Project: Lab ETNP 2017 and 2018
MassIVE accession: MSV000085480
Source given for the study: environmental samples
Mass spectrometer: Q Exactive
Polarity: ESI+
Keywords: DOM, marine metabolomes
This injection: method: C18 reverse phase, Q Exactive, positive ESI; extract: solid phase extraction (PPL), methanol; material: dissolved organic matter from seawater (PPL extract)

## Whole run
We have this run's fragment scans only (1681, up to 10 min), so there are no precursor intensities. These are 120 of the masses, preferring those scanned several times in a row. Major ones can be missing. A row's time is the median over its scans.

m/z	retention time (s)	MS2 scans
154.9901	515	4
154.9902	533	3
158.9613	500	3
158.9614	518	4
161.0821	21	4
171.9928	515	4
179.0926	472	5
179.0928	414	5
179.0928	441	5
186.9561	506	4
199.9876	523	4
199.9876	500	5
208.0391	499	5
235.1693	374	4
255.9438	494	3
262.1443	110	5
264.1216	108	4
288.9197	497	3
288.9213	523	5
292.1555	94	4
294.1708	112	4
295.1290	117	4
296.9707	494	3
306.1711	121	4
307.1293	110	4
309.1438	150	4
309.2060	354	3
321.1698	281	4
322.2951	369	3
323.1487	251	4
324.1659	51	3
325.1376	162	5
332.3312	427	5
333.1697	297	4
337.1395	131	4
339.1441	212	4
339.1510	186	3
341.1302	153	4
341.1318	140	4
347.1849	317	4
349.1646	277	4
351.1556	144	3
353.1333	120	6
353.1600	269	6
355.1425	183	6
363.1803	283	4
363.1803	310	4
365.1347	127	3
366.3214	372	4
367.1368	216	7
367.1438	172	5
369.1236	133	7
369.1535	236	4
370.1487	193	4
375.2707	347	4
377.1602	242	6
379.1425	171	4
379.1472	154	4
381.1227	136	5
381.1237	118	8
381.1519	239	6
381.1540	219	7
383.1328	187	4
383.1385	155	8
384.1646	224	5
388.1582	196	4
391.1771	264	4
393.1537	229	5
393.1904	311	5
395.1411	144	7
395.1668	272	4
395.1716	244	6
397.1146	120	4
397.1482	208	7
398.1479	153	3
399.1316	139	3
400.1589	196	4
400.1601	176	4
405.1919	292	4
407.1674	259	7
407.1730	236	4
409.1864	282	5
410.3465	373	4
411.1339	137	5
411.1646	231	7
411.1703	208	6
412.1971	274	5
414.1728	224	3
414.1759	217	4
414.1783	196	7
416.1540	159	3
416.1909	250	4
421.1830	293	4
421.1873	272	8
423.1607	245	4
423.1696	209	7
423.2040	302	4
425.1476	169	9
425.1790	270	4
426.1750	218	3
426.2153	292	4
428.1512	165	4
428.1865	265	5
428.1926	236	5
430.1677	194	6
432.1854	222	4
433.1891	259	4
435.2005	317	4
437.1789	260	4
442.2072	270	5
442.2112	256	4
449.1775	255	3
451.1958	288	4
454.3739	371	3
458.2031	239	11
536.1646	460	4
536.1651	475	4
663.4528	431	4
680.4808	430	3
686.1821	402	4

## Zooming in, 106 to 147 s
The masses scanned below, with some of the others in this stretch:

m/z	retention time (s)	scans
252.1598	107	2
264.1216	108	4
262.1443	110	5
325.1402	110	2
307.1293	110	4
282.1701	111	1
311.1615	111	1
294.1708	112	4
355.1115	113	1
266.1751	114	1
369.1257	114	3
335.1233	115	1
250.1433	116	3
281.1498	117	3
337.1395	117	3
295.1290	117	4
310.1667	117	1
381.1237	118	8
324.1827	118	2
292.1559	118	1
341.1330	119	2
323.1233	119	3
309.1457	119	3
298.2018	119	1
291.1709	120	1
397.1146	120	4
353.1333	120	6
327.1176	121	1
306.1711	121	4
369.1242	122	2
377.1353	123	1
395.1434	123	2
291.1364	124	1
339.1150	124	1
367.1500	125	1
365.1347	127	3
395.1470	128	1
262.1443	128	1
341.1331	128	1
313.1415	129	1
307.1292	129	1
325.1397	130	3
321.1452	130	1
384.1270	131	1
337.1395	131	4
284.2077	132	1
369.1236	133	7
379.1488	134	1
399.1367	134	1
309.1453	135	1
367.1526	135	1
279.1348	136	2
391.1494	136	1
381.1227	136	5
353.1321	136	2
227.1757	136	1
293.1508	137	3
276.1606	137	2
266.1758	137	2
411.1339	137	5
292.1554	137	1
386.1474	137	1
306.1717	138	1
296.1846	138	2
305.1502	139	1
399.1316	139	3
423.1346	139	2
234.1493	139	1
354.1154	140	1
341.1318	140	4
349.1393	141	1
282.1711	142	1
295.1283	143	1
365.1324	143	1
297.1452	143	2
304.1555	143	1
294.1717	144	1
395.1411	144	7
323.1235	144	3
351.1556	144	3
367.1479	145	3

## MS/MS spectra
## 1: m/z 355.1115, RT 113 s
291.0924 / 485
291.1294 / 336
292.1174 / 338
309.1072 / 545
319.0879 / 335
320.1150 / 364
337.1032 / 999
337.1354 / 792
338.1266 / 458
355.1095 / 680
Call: Losses from the precursor: CH2O2 to 309.1072.

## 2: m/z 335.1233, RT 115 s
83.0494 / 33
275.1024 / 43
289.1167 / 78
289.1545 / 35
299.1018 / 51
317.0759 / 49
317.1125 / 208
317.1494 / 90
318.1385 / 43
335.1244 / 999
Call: Tentative composition C16H19N2O6+.

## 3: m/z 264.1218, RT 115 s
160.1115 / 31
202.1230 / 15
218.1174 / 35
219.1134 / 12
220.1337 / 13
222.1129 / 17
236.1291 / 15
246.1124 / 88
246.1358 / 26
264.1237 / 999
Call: Ion C14H18NO4+, likely [M+H]+ of C14H17NO4; structure open. (p = 0.87).
Peaks:
- 160.1115 C11H14N+
- 202.1230 C13H16NO+
- 218.1174 C13H16NO2+
- 220.1337 C13H18NO2+
- 222.1129 C12H16NO3+
- 246.1124 C14H16NO3+
- 264.1237 C14H18NO4+ (precursor)

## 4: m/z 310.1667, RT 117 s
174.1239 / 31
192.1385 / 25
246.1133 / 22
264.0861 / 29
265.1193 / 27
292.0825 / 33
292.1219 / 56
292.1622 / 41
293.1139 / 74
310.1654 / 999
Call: No confident match or formula.

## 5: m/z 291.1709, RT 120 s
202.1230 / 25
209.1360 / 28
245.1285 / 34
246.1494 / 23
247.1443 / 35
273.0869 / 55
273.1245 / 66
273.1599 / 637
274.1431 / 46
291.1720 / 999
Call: [M+H]+ of C16H22N2O3; a weak lead is Procaterol, CCC(NC(C)C)C(O)c1ccc(O)c2nc(O)ccc12 or something close to it. (p = 0.60).
Chance of each structure for C16H22N2O3 [M+H]+:
- Procaterol, CCC(NC(C)C)C(O)c1ccc(O)c2nc(O)ccc12, p=0.37
- CC1CC23NC4CCN2C(=O)CCC32C(CC(=O)C42)C1O (in silico), p=0.03
- not listed, p=0.60
Peaks:
- 245.1285 C14H17N2O2+
- 247.1443 C14H19N2O2+
- 273.1599 C16H21N2O2+
- 274.1431 C16H20NO3+
- 291.1720 C16H23N2O3+ (precursor)

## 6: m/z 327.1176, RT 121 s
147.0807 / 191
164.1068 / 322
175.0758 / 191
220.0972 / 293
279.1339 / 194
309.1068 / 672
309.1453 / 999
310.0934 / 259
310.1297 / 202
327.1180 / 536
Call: Ion formula C14H19N2O7+; adduct and structure open. (p = 0.95).
Peaks:
- 147.0807 C10H11O+
- 164.1068 C10H14NO+
- 175.0758 C11H11O2+
- 220.0972 C12H14NO3+
- 327.1180 C14H19N2O7+ (precursor)

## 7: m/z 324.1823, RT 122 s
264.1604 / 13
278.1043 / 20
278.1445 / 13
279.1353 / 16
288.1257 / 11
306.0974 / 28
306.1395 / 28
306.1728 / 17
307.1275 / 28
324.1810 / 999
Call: Losses from the precursor: H2O to 306.1728, C2H4O2 to 264.1604.

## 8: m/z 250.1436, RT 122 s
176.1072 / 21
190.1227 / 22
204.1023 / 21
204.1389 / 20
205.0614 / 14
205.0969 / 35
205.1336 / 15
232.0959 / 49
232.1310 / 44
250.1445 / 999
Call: Ion formula C14H20NO3+; adduct and structure open. (p = 0.99).
Peaks:
- 176.1072 C11H14NO+
- 190.1227 C12H16NO+
- 204.1023 C12H14NO2+
- 204.1389 C13H18NO+
- 250.1445 C14H20NO3+ (precursor)

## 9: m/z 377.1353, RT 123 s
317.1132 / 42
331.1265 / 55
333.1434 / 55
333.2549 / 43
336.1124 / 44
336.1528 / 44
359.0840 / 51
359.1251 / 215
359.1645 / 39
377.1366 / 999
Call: Losses from the precursor: H2O to 359.1251, C2H4O2 to 317.1132.

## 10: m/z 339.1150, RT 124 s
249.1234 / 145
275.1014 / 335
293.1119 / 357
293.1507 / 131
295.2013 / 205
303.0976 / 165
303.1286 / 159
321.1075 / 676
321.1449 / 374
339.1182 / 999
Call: Reads as calcium adduct ion (CaC7H24N4O7Na+). (p = 0.51)

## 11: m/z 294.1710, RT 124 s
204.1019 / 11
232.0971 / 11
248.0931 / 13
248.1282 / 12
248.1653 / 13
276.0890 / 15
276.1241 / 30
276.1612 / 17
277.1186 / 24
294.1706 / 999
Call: Tentative composition C16H24NO4+. (p = 0.66).
Peaks:
- 204.1019 C12H14NO2+
- 232.0971 C13H14NO3+
- 248.1282 C14H18NO3+
- 248.1653 C15H22NO2+
- 294.1706 C16H24NO4+ (precursor)

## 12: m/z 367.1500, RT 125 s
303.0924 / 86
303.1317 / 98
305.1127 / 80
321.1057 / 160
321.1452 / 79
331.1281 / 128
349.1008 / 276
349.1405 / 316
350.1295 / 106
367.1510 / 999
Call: Ion formula C17H23N2O7+; adduct and structure open. A better scan would help confirm this. (p = 0.95).
Peaks:
- 303.1317 C13H21NO7+•
- 305.1127 C15H17N2O5+
- 321.1452 C16H21N2O5+
- 331.1281 C17H19N2O5+
- 349.1405 C17H21N2O6+
- 367.1510 C17H23N2O7+ (precursor)

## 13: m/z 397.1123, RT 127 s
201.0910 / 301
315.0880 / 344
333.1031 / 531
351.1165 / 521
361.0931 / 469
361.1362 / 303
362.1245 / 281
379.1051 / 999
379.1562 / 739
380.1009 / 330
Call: Losses from the precursor: HCl to 361.1362.

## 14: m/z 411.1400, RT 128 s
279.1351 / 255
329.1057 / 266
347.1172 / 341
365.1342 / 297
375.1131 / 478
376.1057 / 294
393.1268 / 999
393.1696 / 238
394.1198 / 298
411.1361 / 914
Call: Tentative composition C18H23N2O9+. A better scan would help confirm this.

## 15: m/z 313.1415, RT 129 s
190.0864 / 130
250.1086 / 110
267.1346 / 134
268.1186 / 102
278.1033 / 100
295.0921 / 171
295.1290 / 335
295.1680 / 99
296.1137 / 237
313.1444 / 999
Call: Losses from the precursor: H2O + NH3 to 278.1033.

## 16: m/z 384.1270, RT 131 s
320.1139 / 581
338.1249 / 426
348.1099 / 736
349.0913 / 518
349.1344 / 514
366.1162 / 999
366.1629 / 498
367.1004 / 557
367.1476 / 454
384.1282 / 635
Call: Tentative composition C17H22NO9+.

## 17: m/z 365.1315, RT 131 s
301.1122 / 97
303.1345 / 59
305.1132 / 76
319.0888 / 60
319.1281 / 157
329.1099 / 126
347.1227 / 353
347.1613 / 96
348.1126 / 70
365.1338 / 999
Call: Tentative composition C15H22N2NaO7+. This ion alone may not settle the call.

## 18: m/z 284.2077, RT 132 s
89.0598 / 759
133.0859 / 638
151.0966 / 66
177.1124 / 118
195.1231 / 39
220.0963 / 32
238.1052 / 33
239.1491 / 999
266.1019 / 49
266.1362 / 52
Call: [M+NH4]+ of C12H26O6; best candidate, uncertain: 3,6,9,12,15-Pentaoxaheptadecan-1-ol, CCOCCOCCOCCOCCOCCO. (p = 0.54). Class: Organooxygen compounds.
Chance of each structure for C12H26O6 [M+NH4]+:
- 3,6,9,12,15-Pentaoxaheptadecan-1-ol, CCOCCOCCOCCOCCOCCO, p=0.54
- not listed, p=0.46
Peaks:
- 89.0598 C4H9O2+
- 133.0859 C6H13O3+
- 151.0966 C6H15O4+
- 239.1491 C10H23O6+

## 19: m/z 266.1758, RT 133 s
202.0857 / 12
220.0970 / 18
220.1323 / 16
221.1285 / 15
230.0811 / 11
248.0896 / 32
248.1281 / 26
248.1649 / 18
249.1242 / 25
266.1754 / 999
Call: Ion formula C15H24NO3+; adduct and structure open.

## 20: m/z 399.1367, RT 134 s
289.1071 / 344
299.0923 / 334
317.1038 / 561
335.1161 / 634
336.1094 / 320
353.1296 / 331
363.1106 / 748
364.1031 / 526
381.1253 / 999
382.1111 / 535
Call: Losses from the precursor: NH3 to 382.1111, H2O to 381.1253.

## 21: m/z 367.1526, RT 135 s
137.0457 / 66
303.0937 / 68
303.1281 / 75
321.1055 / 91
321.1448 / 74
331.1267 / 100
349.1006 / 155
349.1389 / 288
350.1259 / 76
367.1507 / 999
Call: Losses from the precursor: NH3 to 350.1259. Small ions: 137.0457 C5H5N4O+.

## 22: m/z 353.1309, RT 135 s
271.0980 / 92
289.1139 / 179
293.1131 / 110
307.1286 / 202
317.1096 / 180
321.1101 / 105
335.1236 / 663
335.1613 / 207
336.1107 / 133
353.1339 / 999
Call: Reads as calcium adduct ion (CaC11H27N3O5S+). (p = 0.66)

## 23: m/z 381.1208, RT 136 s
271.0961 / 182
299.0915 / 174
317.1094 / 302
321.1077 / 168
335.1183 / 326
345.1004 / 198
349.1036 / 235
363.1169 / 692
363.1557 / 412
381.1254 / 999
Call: Losses from the precursor: 2 H2O to 345.1004.

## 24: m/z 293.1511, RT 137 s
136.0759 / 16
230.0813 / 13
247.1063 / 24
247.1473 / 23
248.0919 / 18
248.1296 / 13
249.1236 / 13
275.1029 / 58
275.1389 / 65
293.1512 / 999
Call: Losses from the precursor: CH3NO to 248.1296. Small ions: 136.0759 C8H10NO+. Possible markers: 136.0759 (tyrosine immonium).

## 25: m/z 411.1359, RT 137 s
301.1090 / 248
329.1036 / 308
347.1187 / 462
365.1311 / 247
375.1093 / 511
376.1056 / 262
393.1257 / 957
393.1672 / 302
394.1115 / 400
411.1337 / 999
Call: Tentative composition C19H21F2N2O6+. (p = 0.65).
Peaks:
- 301.1090 C14H18FO6+
- 347.1187 C15H19F2NO6+•
- 365.1311 C18H19F2N2O4+
- 393.1257 C19H19F2N2O5+
- 411.1337 C19H21F2N2O6+ (precursor)

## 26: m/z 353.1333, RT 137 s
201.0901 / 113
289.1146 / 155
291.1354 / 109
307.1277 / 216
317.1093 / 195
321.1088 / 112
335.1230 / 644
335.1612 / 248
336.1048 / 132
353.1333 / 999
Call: Tentative composition C16H21N2O7+. A better scan would help confirm this.

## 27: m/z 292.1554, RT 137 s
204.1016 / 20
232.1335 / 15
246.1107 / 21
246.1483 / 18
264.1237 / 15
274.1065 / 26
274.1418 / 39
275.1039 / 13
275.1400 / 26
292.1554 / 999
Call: Losses from the precursor: C2H4 to 264.1237, C2H4O2 to 232.1335.

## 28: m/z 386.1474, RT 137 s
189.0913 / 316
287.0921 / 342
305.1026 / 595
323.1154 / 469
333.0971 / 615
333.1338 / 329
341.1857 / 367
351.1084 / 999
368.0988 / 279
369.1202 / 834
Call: Reads as calcium adduct ion (CaC16H28NO7+). (p = 0.64)

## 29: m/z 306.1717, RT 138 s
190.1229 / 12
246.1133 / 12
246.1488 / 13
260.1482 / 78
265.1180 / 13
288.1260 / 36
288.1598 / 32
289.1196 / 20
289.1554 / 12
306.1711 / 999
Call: Unassigned.

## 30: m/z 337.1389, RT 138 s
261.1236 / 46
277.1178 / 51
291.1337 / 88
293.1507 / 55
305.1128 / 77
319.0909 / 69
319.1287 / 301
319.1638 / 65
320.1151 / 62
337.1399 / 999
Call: Ion C16H21N2O6+, likely [M+H]+ of C16H20N2O6; structure open. (p = 0.70).
Peaks:
- 261.1236 C14H17N2O3+
- 277.1178 C14H17N2O4+
- 291.1337 C15H19N2O4+
- 305.1128 C15H17N2O5+
- 319.1287 C16H19N2O5+
- 337.1399 C16H21N2O6+ (precursor)

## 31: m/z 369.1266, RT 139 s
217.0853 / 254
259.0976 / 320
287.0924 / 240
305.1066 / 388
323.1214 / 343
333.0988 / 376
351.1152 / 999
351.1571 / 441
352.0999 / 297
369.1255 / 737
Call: Losses from the precursor: NH3 to 352.0999, H2O to 351.1152, CH2O2 to 323.1214.

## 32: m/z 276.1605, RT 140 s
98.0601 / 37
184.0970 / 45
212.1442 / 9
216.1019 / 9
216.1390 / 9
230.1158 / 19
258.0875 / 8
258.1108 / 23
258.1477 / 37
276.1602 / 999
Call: Ion C16H22NO3+, likely [M+H]+ of C16H21NO3; structure open. (p = 0.84).
Peaks:
- 98.0601 C5H8NO+
- 184.0970 C9H14NO3+
- 212.1442 C15H18N+
- 216.1019 C13H14NO2+
- 216.1390 C14H18NO+
- 276.1602 C16H22NO3+ (precursor)

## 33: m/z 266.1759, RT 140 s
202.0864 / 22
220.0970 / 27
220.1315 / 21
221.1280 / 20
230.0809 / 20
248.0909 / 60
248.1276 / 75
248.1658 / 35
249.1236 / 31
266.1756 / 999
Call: Ion formula C15H24NO3+; adduct and structure open.

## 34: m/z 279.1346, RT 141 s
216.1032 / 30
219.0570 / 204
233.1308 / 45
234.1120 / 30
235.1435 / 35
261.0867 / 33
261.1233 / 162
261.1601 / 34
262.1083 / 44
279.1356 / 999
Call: Losses from the precursor: NH3 to 262.1083, H2O to 261.1233.

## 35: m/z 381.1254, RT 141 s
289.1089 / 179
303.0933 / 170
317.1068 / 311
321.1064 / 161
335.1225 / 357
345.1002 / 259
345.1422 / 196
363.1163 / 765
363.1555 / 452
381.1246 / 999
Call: Unknown.

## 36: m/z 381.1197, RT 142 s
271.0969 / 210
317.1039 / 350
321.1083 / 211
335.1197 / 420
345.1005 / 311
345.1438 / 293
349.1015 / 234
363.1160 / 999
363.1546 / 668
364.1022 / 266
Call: Losses from the precursor: HCl to 345.1438, CH2O2 + H2O to 317.1039.

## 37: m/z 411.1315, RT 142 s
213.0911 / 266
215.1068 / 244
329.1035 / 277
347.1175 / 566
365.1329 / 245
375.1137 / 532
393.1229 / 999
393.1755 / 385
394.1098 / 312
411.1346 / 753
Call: No annotation.

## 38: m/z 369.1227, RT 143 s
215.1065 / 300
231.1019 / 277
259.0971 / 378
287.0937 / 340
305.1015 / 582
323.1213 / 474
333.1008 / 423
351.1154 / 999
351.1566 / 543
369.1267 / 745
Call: Losses from the precursor: 2 H2O to 333.1008.

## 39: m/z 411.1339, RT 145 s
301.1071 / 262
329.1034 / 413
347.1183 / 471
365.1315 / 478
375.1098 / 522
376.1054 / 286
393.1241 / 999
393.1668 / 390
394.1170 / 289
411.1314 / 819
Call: Losses from the precursor: H2O to 393.1241, CH2O2 + H2O to 347.1183.

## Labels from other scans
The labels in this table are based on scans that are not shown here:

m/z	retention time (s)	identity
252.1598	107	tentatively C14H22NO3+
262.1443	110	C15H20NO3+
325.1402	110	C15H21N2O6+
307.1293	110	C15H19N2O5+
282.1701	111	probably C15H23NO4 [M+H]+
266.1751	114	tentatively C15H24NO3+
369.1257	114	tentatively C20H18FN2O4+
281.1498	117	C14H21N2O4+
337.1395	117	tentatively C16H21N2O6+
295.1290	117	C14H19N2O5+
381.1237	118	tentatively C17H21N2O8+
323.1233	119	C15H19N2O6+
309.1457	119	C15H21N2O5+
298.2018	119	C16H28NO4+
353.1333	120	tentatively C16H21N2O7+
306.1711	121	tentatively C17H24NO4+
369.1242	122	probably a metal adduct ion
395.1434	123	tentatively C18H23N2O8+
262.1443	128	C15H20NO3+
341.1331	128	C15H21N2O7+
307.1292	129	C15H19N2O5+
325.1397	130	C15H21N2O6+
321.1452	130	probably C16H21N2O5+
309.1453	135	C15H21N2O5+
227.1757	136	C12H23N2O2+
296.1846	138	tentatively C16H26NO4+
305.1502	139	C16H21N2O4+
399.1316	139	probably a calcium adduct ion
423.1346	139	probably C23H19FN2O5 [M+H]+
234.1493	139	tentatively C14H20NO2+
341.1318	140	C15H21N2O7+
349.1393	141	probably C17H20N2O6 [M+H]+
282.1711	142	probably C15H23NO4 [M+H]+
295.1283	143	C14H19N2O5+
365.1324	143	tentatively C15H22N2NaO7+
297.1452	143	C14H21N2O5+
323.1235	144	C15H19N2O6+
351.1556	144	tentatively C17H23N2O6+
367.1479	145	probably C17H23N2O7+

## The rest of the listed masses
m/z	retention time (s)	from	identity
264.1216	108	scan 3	probably C14H17NO4 [M+H]+
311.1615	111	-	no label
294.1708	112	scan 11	tentatively C16H24NO4+
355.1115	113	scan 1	no label
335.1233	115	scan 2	tentatively C16H19N2O6+
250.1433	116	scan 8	C14H20NO3+
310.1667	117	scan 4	no label
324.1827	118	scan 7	no label
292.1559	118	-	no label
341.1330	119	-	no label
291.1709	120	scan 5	tentatively Procaterol or an isomer, C16H22N2O3 [M+H]+
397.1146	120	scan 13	no label
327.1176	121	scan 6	C14H19N2O7+
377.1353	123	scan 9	no label
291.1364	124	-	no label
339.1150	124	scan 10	probably a calcium adduct ion
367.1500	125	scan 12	probably C17H23N2O7+
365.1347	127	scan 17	tentatively C15H22N2NaO7+
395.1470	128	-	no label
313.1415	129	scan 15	no label
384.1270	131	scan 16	tentatively C17H22NO9+
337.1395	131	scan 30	probably C16H20N2O6 [M+H]+
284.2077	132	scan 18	tentatively 3,6,9,12,15-Pentaoxaheptadecan-1-ol, C12H26O6 [M+NH4]+, usually a lab contaminant
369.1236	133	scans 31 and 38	no label
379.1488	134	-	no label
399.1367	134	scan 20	no label
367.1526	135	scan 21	no label
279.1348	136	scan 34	no label
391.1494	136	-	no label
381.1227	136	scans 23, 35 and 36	no label
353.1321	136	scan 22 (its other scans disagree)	probably a calcium adduct ion
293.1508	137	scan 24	no label
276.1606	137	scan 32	probably C16H21NO3 [M+H]+
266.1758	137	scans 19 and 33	probably C15H24NO3+
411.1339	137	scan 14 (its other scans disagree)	tentatively C18H23N2O9+
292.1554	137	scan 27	no label
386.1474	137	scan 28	probably a calcium adduct ion
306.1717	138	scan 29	no label
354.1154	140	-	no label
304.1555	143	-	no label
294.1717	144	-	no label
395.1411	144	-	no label